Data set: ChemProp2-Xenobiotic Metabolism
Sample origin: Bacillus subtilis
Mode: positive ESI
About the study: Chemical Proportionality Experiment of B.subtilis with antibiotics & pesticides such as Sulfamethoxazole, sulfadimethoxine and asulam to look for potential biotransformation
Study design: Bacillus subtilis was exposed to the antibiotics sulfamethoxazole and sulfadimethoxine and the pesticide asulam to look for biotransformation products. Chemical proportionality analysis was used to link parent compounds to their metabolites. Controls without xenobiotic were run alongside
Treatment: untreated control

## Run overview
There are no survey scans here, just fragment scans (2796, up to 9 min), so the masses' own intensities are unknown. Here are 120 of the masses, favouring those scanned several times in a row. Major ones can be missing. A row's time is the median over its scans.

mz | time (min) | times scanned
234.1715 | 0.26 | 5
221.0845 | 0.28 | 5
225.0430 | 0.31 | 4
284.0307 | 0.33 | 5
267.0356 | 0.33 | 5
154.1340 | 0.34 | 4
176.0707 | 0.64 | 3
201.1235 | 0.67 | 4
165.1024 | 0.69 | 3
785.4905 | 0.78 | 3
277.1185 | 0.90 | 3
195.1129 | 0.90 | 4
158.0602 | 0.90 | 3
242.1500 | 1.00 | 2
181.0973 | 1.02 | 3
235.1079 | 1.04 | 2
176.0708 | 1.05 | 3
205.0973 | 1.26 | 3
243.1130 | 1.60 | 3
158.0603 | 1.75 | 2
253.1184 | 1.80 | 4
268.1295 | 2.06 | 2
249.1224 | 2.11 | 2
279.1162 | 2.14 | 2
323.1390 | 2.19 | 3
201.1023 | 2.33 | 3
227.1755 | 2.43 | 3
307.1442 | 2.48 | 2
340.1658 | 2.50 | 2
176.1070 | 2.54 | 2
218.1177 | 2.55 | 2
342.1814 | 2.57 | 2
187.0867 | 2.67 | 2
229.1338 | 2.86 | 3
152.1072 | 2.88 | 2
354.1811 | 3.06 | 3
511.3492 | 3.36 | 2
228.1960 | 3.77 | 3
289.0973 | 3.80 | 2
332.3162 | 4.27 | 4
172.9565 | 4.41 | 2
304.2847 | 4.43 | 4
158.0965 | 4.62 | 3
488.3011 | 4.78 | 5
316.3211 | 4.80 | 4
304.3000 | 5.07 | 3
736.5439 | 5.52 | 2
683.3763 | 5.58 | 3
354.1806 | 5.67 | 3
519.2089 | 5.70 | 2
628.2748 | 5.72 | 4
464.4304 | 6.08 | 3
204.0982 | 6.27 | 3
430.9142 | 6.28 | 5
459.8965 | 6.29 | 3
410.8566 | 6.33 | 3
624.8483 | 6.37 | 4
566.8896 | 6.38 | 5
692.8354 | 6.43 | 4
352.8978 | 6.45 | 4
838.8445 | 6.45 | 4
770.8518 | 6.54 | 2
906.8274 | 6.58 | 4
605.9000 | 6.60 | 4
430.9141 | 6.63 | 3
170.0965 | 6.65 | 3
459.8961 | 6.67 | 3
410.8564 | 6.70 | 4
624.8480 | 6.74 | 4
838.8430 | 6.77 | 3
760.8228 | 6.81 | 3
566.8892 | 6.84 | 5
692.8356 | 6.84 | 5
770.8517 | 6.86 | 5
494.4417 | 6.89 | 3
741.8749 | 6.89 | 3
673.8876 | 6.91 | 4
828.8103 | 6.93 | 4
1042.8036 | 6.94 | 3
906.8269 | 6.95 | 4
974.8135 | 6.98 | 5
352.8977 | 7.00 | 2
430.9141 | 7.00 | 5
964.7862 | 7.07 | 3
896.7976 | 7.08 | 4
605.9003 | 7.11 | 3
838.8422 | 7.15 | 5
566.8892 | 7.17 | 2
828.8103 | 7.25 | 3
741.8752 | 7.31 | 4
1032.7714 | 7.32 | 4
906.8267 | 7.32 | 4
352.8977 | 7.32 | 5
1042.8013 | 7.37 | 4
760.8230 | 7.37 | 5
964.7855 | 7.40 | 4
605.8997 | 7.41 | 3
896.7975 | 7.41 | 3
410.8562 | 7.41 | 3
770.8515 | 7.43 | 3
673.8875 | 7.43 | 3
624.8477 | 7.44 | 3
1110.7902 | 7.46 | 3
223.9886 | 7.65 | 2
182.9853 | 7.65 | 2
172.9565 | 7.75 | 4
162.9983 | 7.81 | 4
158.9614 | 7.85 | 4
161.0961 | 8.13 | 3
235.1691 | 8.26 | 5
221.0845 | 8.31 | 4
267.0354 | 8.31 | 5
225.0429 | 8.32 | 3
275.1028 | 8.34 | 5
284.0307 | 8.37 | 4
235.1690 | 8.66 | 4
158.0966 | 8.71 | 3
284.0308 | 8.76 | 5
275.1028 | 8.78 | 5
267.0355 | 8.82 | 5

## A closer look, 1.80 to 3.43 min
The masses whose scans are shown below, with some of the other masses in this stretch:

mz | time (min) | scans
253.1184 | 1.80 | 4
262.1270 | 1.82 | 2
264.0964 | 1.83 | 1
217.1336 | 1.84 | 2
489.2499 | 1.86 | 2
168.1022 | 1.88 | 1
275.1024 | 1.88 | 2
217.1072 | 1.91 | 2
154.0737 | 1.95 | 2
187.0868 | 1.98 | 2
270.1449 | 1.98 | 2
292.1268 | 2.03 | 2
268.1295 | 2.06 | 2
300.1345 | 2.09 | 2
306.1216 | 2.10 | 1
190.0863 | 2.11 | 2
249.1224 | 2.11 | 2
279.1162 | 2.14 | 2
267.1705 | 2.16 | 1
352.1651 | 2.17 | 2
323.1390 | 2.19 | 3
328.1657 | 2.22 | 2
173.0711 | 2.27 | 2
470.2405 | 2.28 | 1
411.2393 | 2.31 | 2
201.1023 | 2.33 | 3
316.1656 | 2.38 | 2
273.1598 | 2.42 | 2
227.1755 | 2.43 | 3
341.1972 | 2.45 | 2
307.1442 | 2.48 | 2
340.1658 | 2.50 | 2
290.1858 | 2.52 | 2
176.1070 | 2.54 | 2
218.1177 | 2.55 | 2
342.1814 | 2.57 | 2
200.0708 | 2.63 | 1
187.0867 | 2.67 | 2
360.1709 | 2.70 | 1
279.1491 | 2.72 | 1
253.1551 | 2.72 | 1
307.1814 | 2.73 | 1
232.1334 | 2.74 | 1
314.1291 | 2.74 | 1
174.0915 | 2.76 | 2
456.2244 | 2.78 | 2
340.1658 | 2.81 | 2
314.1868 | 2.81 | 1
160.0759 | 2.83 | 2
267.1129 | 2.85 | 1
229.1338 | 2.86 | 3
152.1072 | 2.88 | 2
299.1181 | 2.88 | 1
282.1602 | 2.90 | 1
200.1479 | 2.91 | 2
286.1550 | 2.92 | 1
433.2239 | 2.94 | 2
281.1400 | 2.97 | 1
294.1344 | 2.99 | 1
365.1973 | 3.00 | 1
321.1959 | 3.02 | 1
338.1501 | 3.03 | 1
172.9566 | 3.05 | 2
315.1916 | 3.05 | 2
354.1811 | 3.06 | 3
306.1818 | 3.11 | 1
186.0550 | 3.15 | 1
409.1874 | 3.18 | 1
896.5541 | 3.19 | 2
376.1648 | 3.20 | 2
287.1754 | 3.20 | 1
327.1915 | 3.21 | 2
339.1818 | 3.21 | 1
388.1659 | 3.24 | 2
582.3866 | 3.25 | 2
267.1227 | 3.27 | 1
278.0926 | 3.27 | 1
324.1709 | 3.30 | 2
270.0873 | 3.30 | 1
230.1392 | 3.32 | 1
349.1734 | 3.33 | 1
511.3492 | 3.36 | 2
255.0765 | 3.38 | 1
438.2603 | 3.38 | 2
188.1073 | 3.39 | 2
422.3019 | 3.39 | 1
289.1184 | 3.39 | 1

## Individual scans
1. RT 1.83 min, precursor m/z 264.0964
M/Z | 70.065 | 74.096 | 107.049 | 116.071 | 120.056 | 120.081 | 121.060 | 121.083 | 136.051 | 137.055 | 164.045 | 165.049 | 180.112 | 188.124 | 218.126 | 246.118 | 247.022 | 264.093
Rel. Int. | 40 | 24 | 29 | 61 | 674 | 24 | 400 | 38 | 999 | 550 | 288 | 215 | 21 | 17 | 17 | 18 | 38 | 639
Best ion formula, uncertain: C15H11N4O+. The selected precursor is its M+1 isotope peak.

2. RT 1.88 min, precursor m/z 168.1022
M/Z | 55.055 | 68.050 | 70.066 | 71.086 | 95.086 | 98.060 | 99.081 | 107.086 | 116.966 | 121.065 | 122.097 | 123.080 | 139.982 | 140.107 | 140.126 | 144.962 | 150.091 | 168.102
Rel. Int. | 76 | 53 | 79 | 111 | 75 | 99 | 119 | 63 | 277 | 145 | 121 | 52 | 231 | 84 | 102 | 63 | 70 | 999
Ion formula C9H14NO2+; adduct and structure open.
Assigned peaks: m/z 168.102 C9H14NO2+ precursor | m/z 150.091 C9H12NO+ loss of H2O | m/z 140.107 C8H14NO+ loss of CO | m/z 123.080 C8H11O+ loss of CH3NO | m/z 122.097 C8H12N+ loss of CH2O2 | m/z 121.065 C8H9O+ loss of CH5NO | m/z 107.086 C8H11+ loss of CH3NO2 | m/z 99.081 C6H11O+ loss of C3H3NO | m/z 98.060 C5H8NO+ loss of C4H6O | m/z 95.086 C7H11+ loss of C2H3NO2 | m/z 71.086 C5H11+ loss of C4H3NO2 | m/z 70.066 C4H8N+ loss of C5H6O2 | m/z 68.050 C4H6N+ | m/z 55.055 C4H7+

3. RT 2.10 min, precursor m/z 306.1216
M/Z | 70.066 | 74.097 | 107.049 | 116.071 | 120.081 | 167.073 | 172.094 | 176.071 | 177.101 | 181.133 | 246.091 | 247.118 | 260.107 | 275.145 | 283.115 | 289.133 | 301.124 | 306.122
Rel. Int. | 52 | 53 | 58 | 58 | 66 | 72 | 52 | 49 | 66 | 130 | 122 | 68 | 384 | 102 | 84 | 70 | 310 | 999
Ion formula C16H17N3NaO2+; adduct and structure open. This ion alone may not settle the call.

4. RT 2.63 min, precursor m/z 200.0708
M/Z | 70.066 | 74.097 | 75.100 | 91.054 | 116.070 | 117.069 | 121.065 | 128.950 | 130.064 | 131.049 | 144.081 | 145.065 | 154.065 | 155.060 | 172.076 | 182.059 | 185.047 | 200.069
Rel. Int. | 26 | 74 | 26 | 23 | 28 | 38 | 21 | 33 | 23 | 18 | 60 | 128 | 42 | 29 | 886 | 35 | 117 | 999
Ion formula C12H10NO2+; adduct and structure open.
Assigned peaks: m/z 200.069 C12H10NO2+ precursor | m/z 185.047 C11H7NO2+• | m/z 172.076 C11H10NO+ loss of CO | m/z 154.065 C11H8N+ loss of CH2O2 | m/z 145.065 C10H9O+ loss of C2HNO | m/z 144.081 C10H10N+ loss of C2O2 | m/z 117.069 C9H9+ loss of C3HNO2

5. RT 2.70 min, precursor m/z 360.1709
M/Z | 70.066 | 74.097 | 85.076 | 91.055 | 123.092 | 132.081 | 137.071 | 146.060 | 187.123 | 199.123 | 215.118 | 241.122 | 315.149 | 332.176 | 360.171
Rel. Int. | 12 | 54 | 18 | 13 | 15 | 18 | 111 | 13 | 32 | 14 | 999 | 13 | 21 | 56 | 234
Likely formula C22H21N3O2 ([M+H]+, ion C22H22N3O2+).
Assigned peaks: m/z 360.171 C22H22N3O2+ precursor | m/z 332.176 C21H22N3O+ loss of CO | m/z 215.118 C13H15N2O+ | m/z 137.071 C7H9N2O+ | m/z 74.097 C4H12N+

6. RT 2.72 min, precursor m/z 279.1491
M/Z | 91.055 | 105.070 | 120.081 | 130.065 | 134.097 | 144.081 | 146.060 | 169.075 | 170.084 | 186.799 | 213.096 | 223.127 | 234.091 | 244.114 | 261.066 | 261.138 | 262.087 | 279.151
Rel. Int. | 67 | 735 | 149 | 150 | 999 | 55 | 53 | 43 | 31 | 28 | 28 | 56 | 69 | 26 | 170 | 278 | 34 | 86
Ion formula C18H19N2O+; adduct and structure open. Likely class: Indoles and derivatives.
Assigned peaks: m/z 279.151 C18H19N2O+ precursor | m/z 261.138 C18H17N2+ loss of H2O | m/z 234.091 C16H12NO+ loss of C2H7N | m/z 146.060 C9H8NO+ | m/z 144.081 C10H10N+ | m/z 134.097 C9H12N+ | m/z 130.065 C9H8N+ | m/z 120.081 C8H10N+ | m/z 105.070 C8H9+ | m/z 91.055 C7H7+

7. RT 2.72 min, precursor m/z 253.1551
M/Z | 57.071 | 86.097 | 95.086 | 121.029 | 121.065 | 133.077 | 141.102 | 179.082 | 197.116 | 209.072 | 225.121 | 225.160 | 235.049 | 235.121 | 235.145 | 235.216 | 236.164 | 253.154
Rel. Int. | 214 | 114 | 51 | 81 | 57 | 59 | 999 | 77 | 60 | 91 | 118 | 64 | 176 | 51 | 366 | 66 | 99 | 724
Likely formula C13H20N2O3 ([M+H]+, ion C13H21N2O3+).
Assigned peaks: m/z 253.154 C13H21N2O3+ precursor | m/z 235.145 C13H19N2O2+ loss of H2O | m/z 225.160 C12H21N2O2+ loss of CO | m/z 179.082 C9H11N2O2+ loss of C4H10O | m/z 141.102 C7H13N2O+ | m/z 133.077 C8H9N2+ | m/z 121.065 C8H9O+ | m/z 121.029 C7H5O2+ | m/z 95.086 C7H11+ | m/z 86.097 C5H12N+ | m/z 57.071 C4H9+
Possible structures for C13H20N2O3 [M+H]+ (probability): CC(C)(C)c1cc(NC(=O)C2CCOCC2)no1 (in silico), p=0.15 | CC1C(=O)N(c2cc(C(C)(C)C)on2)C(O)C1C, p=0.06 | other, p=0.79

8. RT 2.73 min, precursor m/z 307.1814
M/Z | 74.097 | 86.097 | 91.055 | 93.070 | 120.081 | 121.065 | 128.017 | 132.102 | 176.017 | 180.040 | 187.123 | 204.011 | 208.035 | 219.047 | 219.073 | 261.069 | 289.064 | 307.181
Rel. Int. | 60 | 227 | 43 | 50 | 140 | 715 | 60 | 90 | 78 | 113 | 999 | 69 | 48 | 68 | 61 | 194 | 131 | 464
Ion formula C20H23N2O+; adduct and structure open.
Assigned peaks: m/z 307.181 C20H23N2O+ precursor | m/z 187.123 C12H15N2+ | m/z 121.065 C8H9O+ | m/z 120.081 C8H10N+ | m/z 93.070 C7H9+ | m/z 91.055 C7H7+ | m/z 86.097 C5H12N+ | m/z 74.097 C4H12N+

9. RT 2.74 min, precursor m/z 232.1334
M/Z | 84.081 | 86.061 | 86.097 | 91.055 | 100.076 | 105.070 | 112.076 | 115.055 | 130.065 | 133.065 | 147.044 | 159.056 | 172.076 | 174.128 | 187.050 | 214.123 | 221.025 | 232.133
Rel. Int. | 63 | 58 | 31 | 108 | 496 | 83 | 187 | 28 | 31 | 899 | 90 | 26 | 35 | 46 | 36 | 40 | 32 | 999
Likely formula C14H17NO2 ([M+H]+, ion C14H18NO2+).
Assigned peaks: m/z 232.133 C14H18NO2+ precursor | m/z 214.123 C14H16NO+ loss of H2O | m/z 174.128 C12H16N+ loss of C2H2O2 | m/z 147.044 C9H7O2+ loss of C5H11N | m/z 133.065 C9H9O+ loss of C5H9NO | m/z 112.076 C6H10NO+ | m/z 105.070 C8H9+ | m/z 100.076 C5H10NO+ | m/z 91.055 C7H7+ | m/z 86.061 C4H8NO+ | m/z 84.081 C5H10N+
Possible structures for C14H17NO2 [M+H]+ (probability): CC(C)=CC(=O)NC1c2ccccc2CC1O, p=0.07 | CC=C(C)C(=O)NC1c2ccccc2CC1O, p=0.06 | O=C(NC1c2ccccc2CC1O)C1CCC1, p=0.05 | CC1(C(=O)NC2c3ccccc3CC2O)CC1, p=0.04 | other, p=0.78

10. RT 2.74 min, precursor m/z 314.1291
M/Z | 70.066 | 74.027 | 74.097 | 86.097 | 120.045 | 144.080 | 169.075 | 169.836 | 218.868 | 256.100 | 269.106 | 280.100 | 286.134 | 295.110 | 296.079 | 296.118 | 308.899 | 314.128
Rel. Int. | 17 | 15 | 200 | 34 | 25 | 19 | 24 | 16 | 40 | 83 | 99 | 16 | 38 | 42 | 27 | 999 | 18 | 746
Likely formula C20H15N3O ([M+H]+, ion C20H16N3O+).
Assigned peaks: m/z 314.128 C20H16N3O+ precursor | m/z 296.118 C20H14N3+ loss of H2O

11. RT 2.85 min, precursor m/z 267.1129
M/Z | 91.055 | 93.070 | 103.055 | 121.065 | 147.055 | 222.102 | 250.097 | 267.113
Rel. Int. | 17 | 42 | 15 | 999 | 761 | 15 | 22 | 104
Likely formula C16H14N2O2 ([M+H]+, ion C16H15N2O2+).
Assigned peaks: m/z 267.113 C16H15N2O2+ precursor | m/z 147.055 C8H7N2O+ | m/z 121.065 C8H9O+ | m/z 93.070 C7H9+
Possible structures for C16H14N2O2 [M+H]+ (probability): O=c1c2ccccc2ncn1CCc1ccc(O)cc1 (in silico), p=0.14 | 3-[2-(4-hydroxyphenyl)ethylimino]-1H-indol-2-one, O=C1Nc2ccccc2C1=NCCc1ccc(O)cc1, p=0.06 | 4-(2-quinazolin-4-yloxyethyl)phenol, Oc1ccc(CCOc2ncnc3ccccc23)cc1, p=0.04 | other, p=0.76

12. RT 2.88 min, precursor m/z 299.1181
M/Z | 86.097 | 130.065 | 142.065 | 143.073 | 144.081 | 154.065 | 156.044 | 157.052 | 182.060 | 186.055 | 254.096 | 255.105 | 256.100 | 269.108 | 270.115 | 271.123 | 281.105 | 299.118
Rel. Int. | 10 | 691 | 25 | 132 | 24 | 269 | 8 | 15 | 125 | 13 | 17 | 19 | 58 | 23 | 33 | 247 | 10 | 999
Best ion formula, uncertain: C20H15N2O+.
Assigned peaks: m/z 299.118 C20H15N2O+ precursor | m/z 271.123 C19H15N2+ loss of CO | m/z 182.060 C12H8NO+ | m/z 154.065 C11H8N+ | m/z 143.073 C10H9N+• | m/z 130.065 C9H8N+

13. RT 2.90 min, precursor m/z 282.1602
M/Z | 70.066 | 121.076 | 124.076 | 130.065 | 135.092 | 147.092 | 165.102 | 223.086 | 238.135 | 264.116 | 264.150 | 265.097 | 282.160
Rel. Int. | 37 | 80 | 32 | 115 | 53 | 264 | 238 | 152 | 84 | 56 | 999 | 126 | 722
Likely formula C17H19N3O ([M+H]+, ion C17H20N3O+).
Assigned peaks: m/z 282.160 C17H20N3O+ precursor | m/z 264.150 C17H18N3+ loss of H2O | m/z 238.135 C15H16N3+ loss of C2H4O | m/z 223.086 C14H11N2O+ loss of C3H9N | m/z 165.102 C9H13N2O+ | m/z 147.092 C9H11N2+ | m/z 135.092 C8H11N2+ | m/z 130.065 C9H8N+ | m/z 121.076 C7H9N2+

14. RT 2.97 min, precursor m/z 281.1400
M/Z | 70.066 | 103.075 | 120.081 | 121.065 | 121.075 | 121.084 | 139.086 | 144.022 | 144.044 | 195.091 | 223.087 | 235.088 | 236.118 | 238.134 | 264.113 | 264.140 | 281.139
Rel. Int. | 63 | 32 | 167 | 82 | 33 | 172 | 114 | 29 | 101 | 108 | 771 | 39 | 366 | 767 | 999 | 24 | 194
Likely formula C16H16N4O ([M+H]+, ion C16H17N4O+).
Assigned peaks: m/z 281.139 C16H17N4O+ precursor | m/z 264.113 C16H14N3O+ loss of NH3 | m/z 238.134 C15H16N3+ loss of HNCO | m/z 236.118 C15H14N3+ loss of CH3NO | m/z 223.087 C14H11N2O+ loss of C2H6N2 | m/z 195.091 C13H11N2+ loss of C3H6N2O | m/z 144.044 C9H6NO+ | m/z 139.086 C7H11N2O+ | m/z 121.065 C8H9O+ | m/z 120.081 C8H10N+ | m/z 70.066 C4H8N+

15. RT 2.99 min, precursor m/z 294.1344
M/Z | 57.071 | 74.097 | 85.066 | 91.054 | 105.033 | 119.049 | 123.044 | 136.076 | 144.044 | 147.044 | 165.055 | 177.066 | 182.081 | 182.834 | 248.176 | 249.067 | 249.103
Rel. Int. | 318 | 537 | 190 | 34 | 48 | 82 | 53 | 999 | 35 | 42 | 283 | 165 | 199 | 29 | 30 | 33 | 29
Likely formula C15H19NO5 ([M+H]+, ion C15H20NO5+).
Assigned peaks: m/z 182.081 C9H12NO3+ | m/z 165.055 C9H9O3+ | m/z 147.044 C9H7O2+ | m/z 136.076 C8H10NO+ | m/z 123.044 C7H7O2+ | m/z 119.049 C8H7O+ | m/z 105.033 C7H5O+ | m/z 85.066 C5H9O+ | m/z 74.097 C4H12N+ | m/z 57.071 C4H9+

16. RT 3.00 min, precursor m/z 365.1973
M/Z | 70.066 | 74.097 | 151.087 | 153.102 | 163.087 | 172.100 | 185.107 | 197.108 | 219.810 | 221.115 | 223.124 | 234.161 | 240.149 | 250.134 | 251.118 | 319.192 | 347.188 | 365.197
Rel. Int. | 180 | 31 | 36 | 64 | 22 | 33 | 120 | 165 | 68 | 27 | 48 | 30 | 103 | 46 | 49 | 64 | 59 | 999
Likely formula C21H24N4O2 ([M+H]+, ion C21H25N4O2+).
Assigned peaks: m/z 365.197 C21H25N4O2+ precursor | m/z 347.188 C21H23N4O+ loss of H2O | m/z 319.192 C20H23N4+ loss of CH2O2 | m/z 251.118 C16H15N2O+ | m/z 250.134 C16H16N3+ | m/z 234.161 C13H20N3O+ | m/z 223.124 C15H15N2+ | m/z 197.108 C13H13N2+ | m/z 185.107 C12H13N2+ | m/z 172.100 C11H12N2+• | m/z 163.087 C9H11N2O+ | m/z 153.102 C8H13N2O+ | m/z 151.087 C8H11N2O+ | m/z 74.097 C4H12N+ | m/z 70.066 C4H8N+

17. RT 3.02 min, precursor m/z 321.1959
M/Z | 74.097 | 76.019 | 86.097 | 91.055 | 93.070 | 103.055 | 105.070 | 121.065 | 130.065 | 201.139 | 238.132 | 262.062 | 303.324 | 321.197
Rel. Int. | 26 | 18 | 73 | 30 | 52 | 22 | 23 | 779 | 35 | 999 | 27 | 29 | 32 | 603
Ion formula C21H25N2O+; adduct and structure open.
Assigned peaks: m/z 321.197 C21H25N2O+ precursor | m/z 201.139 C13H17N2+ | m/z 121.065 C8H9O+ | m/z 93.070 C7H9+ | m/z 86.097 C5H12N+

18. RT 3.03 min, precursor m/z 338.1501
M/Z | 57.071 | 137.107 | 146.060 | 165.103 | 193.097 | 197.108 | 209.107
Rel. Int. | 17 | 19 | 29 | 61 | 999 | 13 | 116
Likely formula C19H19N3O3 ([M+H]+, ion C19H20N3O3+).
Assigned peaks: m/z 209.107 C14H13N2+ | m/z 193.097 C10H13N2O2+ | m/z 165.103 C9H13N2O+

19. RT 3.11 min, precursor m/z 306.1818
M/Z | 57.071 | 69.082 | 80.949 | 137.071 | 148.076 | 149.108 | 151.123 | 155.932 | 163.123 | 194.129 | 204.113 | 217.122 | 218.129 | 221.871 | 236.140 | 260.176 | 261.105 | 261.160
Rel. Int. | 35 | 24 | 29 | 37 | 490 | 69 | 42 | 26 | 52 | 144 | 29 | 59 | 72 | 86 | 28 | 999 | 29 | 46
Likely formula C16H23N3O3 ([M+H]+, ion C16H24N3O3+).
Assigned peaks: m/z 261.160 C15H21N2O2+ loss of CH3NO | m/z 260.176 C15H22N3O+ loss of CH2O2 | m/z 218.129 C12H16N3O+ loss of C4H8O2 | m/z 217.122 C14H17O2+ loss of C2H7N3O | m/z 194.129 C10H16N3O+ | m/z 163.123 C10H15N2+ | m/z 151.123 C9H15N2+ | m/z 149.108 C9H13N2+ | m/z 148.076 C9H10NO+

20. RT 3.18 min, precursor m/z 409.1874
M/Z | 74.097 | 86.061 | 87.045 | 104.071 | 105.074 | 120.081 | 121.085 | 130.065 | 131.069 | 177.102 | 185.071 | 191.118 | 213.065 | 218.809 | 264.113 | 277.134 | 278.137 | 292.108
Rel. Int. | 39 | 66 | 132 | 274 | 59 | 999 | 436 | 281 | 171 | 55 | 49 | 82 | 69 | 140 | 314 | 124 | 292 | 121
Best ion formula, uncertain: C22H25N4O4+.
Assigned peaks: m/z 292.108 C17H14N3O2+ | m/z 278.137 C13H18N4O3+• | m/z 277.134 C18H17N2O+ | m/z 264.113 C16H14N3O+ | m/z 191.118 C11H15N2O+ | m/z 185.071 C11H9N2O+ | m/z 177.102 C10H13N2O+ | m/z 130.065 C9H8N+ | m/z 120.081 C8H10N+ | m/z 104.071 C4H10NO2+ | m/z 87.045 C4H7O2+ | m/z 86.061 C4H8NO+

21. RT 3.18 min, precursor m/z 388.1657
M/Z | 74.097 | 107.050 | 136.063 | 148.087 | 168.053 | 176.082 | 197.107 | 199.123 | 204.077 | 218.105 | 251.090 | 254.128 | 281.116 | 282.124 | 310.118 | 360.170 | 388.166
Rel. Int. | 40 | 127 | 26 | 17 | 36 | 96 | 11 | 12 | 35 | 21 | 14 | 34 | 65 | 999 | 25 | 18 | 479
Best ion formula, uncertain: C23H22N3O3+.
Assigned peaks: m/z 388.166 C23H22N3O3+ precursor | m/z 282.124 C16H16N3O2+ | m/z 176.082 C9H10N3O+ | m/z 107.050 C7H7O+ | m/z 74.097 C4H12N+

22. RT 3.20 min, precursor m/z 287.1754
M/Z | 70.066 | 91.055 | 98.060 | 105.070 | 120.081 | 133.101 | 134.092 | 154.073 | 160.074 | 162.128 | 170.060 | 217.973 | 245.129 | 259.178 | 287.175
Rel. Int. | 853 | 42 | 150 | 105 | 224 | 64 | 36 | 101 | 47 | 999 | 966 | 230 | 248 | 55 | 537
Likely formula C17H22N2O2 ([M+H]+, ion C17H23N2O2+). Likely class: Carboxylic acids and derivatives.
Assigned peaks: m/z 287.175 C17H23N2O2+ precursor | m/z 245.129 C14H17N2O2+ loss of C3H6 | m/z 170.060 C11H8NO+ | m/z 162.128 C11H16N+ | m/z 154.073 C7H10N2O2+• | m/z 133.101 C10H13+ | m/z 120.081 C8H10N+ | m/z 105.070 C8H9+ | m/z 98.060 C5H8NO+ | m/z 91.055 C7H7+ | m/z 70.066 C4H8N+
Possible structures for C17H22N2O2 [M+H]+ (probability): CC(C)c1ccc(CC2N=C(O)C3CCCN3C2=O)cc1 (in silico), p=0.13 | other, p=0.87

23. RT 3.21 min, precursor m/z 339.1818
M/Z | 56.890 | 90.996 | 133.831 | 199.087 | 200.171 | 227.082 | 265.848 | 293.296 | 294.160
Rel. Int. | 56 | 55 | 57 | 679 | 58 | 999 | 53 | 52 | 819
Likely formula C19H22N4O2 ([M+H]+, ion C19H23N4O2+). Likely class: Harmala alkaloids.
Assigned peaks: m/z 294.160 C18H20N3O+ loss of CH3NO | m/z 227.082 C13H11N2O2+ | m/z 199.087 C12H11N2O+
Possible structures for C19H22N4O2 [M+H]+ (probability): Cc1nc(C(=O)NC(CC(C)C)C(N)=O)cc2c1[nH]c1ccccc12 (in silico), p=0.07 | CCC(C)C(NC(=O)c1cc2c([nH]c3ccccc32)c(C)n1)C(N)=O (in silico), p=0.06 | other, p=0.87

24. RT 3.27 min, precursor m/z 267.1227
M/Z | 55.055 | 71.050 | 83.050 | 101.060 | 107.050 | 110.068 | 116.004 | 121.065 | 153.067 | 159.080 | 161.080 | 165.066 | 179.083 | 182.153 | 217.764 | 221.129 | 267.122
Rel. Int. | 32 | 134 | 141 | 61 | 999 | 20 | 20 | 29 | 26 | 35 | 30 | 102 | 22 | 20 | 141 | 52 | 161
Ion formula C14H19O5+; adduct and structure open.
Assigned peaks: m/z 267.122 C14H19O5+ precursor | m/z 107.050 C7H7O+ | m/z 101.060 C5H9O2+ | m/z 83.050 C5H7O+ | m/z 71.050 C4H7O+

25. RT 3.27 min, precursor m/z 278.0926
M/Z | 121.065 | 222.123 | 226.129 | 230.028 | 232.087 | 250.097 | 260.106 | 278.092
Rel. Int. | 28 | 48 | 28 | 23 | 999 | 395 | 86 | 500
Ion formula C16H12N3O2+; adduct and structure open.
Assigned peaks: m/z 278.092 C16H12N3O2+ precursor | m/z 250.097 C15H12N3O+ loss of CO | m/z 232.087 C15H10N3+ loss of CH2O2
Possible structures for C16H11N3O2 [M+H]+ (probability): 2-indolo[3,2-b]quinoxalin-6-ylacetic acid, O=C(O)Cn1c2ccccc2c2nc3ccccc3nc21, p=0.18 | 2,6-dipyridin-2-ylpyridine-4-carboxylic acid, O=C(O)c1cc(-c2ccccn2)nc(-c2ccccn2)c1, p=0.11 | Indirubin-3'-monoxime, O=Nc1c(-c2c(O)[nH]c3ccccc23)[nH]c2ccccc12, p=0.03 | other, p=0.68

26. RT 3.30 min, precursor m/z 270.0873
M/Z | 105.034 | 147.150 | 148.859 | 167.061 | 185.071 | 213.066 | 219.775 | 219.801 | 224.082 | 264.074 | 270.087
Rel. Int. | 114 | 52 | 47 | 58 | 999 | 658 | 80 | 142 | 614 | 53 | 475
Likely formula C14H11N3O3 ([M+H]+, ion C14H12N3O3+).
Assigned peaks: m/z 270.087 C14H12N3O3+ precursor | m/z 224.082 C13H10N3O+ loss of CH2O2 | m/z 213.066 C12H9N2O2+ loss of C2H3NO | m/z 185.071 C11H9N2O+ loss of C3H3NO2 | m/z 167.061 C11H7N2+ | m/z 105.034 C7H5O+
Possible structures for C14H11N3O3 [M+H]+ (probability): O=C(O)CNC(=O)c1nccc2c1[nH]c1ccccc12 (in silico), p=0.13 | O=C(O)CNC(=O)c1cc2c(cn1)[nH]c1ccccc12 (in silico), p=0.07 | other, p=0.80

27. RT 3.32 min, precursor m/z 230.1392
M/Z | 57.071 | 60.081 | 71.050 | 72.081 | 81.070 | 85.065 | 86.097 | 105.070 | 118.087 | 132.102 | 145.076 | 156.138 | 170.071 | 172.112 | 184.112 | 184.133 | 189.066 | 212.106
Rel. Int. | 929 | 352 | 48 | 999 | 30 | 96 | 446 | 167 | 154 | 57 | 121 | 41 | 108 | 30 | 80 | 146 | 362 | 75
Likely formula C11H19NO4 ([M+H]+, ion C11H20NO4+). Likely class: Carboxylic acids and derivatives.
Assigned peaks: m/z 184.133 C10H18NO2+ loss of CH2O2 | m/z 156.138 C9H18NO+ loss of C2H2O3 | m/z 132.102 C6H14NO2+ loss of C5H6O2 | m/z 118.087 C5H12NO2+ | m/z 105.070 C8H9+ | m/z 86.097 C5H12N+ | m/z 85.065 C5H9O+ | m/z 72.081 C4H10N+ | m/z 71.050 C4H7O+ | m/z 60.081 C3H10N+ | m/z 57.071 C4H9+
Possible structures for C11H19NO4 [M+H]+ (probability): CCC(C)C(=O)C(=O)NC(C(=O)O)C(C)C (in silico), p=0.13 | 3-methyl-2-[(4-methyl-2-oxopentanoyl)amino]butanoic acid, CC(C)CC(=O)C(=O)NC(C(=O)O)C(C)C (in silico), p=0.06 | other, p=0.81

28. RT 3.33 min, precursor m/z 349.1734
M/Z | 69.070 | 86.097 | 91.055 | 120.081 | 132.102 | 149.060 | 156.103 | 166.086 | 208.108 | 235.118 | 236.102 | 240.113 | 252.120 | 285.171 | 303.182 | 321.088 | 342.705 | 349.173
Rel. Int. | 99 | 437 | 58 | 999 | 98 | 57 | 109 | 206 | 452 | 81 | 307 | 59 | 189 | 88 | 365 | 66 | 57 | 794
Likely formula C16H26N2O5 ([M+Na]+, ion C16H26N2NaO5+). Likely class: Carboxylic acids and derivatives. This ion alone may not settle the call.
Assigned peaks: m/z 349.173 C16H26N2NaO5+ precursor | m/z 285.171 C15H25O5+ loss of CHN2Na | m/z 166.086 C9H12NO2+ | m/z 156.103 C8H14NO2+ | m/z 149.060 C9H9O2+ | m/z 132.102 C6H14NO2+ | m/z 120.081 C8H10N+ | m/z 91.055 C7H7+ | m/z 86.097 C5H12N+ | m/z 69.070 C5H9+

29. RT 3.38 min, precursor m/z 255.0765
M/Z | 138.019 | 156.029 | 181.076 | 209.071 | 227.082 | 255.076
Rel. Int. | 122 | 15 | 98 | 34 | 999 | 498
Likely formula C14H10N2O3 ([M+H]+, ion C14H11N2O3+).
Assigned peaks: m/z 255.076 C14H11N2O3+ precursor | m/z 227.082 C13H11N2O2+ loss of CO | m/z 181.076 C12H9N2+ loss of C2H2O3 | m/z 138.019 C6H4NO3+
Possible structures for C14H10N2O3 [M+H]+ (probability): 9H-Pyrido(3,4-b)indole-3-carboxylic acid, 1-acetyl-, CC(=O)c1nc(C(=O)O)cc2c1[nH]c1ccccc12, p=0.15 | O=C(O)c1cc2c([nH]c3ccccc32)c(C=CO)n1 (in silico), p=0.05 | 5-methyl-4-oxo-1H-1,10-phenanthroline-2-carboxylic acid, Cc1cc2cccnc2c2[nH]c(C(=O)O)cc(=O)c12, p=0.03 | other, p=0.77

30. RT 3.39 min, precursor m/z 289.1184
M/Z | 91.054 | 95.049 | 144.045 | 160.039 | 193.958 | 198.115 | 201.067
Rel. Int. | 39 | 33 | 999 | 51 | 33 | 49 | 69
Likely formula C15H16N2O4 ([M+H]+, ion C15H17N2O4+).
Assigned peaks: m/z 201.067 C11H9N2O2+ loss of C4H8O2 | m/z 160.039 C9H6NO2+ | m/z 144.045 C9H6NO+

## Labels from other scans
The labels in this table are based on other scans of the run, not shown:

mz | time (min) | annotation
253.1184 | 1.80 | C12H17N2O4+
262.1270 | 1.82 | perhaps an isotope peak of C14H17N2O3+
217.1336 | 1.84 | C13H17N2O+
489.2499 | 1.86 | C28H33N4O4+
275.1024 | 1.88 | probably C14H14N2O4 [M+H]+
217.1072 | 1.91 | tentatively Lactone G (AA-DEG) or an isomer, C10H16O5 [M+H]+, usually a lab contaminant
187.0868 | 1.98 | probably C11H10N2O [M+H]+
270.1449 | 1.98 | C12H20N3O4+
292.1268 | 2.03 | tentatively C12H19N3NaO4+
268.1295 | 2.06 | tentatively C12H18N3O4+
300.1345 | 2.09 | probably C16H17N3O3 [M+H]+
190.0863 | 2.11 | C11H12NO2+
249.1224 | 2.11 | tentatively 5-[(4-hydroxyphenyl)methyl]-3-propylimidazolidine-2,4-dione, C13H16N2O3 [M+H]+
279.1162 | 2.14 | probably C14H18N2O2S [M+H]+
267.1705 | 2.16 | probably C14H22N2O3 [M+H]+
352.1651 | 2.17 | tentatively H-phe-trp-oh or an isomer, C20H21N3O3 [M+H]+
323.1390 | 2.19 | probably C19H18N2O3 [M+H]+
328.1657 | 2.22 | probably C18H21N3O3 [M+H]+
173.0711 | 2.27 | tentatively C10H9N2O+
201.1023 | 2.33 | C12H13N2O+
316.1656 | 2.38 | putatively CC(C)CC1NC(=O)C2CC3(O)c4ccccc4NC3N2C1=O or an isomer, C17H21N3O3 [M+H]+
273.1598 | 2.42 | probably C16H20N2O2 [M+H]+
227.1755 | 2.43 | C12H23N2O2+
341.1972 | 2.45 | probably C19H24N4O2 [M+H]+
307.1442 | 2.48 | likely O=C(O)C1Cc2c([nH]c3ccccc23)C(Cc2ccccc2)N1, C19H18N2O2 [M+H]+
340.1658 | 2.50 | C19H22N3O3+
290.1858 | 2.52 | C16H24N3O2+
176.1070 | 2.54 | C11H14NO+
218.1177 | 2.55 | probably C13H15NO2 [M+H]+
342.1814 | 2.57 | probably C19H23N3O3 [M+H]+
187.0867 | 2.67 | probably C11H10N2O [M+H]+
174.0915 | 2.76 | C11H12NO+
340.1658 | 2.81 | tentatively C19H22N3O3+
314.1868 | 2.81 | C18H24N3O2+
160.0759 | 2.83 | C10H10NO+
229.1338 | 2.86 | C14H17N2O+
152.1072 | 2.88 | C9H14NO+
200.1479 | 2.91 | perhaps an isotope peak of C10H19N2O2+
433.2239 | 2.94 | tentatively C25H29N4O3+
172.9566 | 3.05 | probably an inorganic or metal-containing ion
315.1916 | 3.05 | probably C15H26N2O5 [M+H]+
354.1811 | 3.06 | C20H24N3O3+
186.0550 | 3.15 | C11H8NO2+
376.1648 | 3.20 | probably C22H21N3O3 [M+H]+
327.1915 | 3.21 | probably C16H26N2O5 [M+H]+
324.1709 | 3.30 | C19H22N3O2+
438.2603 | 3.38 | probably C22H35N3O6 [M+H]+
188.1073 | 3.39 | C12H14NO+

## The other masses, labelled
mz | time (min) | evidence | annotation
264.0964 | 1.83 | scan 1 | perhaps an isotope peak of C15H11N4O+
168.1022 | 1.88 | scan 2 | C9H14NO2+
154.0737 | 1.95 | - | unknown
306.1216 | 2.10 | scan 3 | probably C16H17N3NaO2+
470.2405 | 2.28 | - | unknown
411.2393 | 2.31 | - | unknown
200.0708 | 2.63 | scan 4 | C12H10NO2+
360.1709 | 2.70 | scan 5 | probably C22H21N3O2 [M+H]+
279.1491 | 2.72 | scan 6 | C18H19N2O+
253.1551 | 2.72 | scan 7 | probably C13H20N2O3 [M+H]+
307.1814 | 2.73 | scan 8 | C20H23N2O+
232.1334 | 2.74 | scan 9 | probably C14H17NO2 [M+H]+
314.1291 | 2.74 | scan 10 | probably C20H15N3O [M+H]+
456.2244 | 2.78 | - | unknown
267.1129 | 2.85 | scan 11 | probably C16H14N2O2 [M+H]+
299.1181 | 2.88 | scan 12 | tentatively C20H15N2O+
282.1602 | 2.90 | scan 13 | probably C17H19N3O [M+H]+
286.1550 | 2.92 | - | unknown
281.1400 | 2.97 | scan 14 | probably C16H16N4O [M+H]+
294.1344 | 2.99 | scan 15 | probably C15H19NO5 [M+H]+
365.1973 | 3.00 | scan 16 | probably C21H24N4O2 [M+H]+
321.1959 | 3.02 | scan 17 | C21H25N2O+
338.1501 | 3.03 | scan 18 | probably C19H19N3O3 [M+H]+
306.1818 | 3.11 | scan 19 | probably C16H23N3O3 [M+H]+
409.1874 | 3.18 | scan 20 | tentatively C22H25N4O4+
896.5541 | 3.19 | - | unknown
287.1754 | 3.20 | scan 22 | probably C17H22N2O2 [M+H]+
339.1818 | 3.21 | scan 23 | probably C19H22N4O2 [M+H]+
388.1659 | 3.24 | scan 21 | tentatively C23H22N3O3+
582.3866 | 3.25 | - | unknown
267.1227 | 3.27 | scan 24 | C14H19O5+
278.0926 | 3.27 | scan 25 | C16H12N3O2+
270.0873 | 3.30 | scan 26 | probably C14H11N3O3 [M+H]+
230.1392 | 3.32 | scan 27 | probably C11H19NO4 [M+H]+
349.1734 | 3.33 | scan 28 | probably C16H26N2O5 [M+Na]+
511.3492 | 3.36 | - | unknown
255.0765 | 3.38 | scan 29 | probably C14H10N2O3 [M+H]+
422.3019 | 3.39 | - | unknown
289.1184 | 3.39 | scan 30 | probably C15H16N2O4 [M+H]+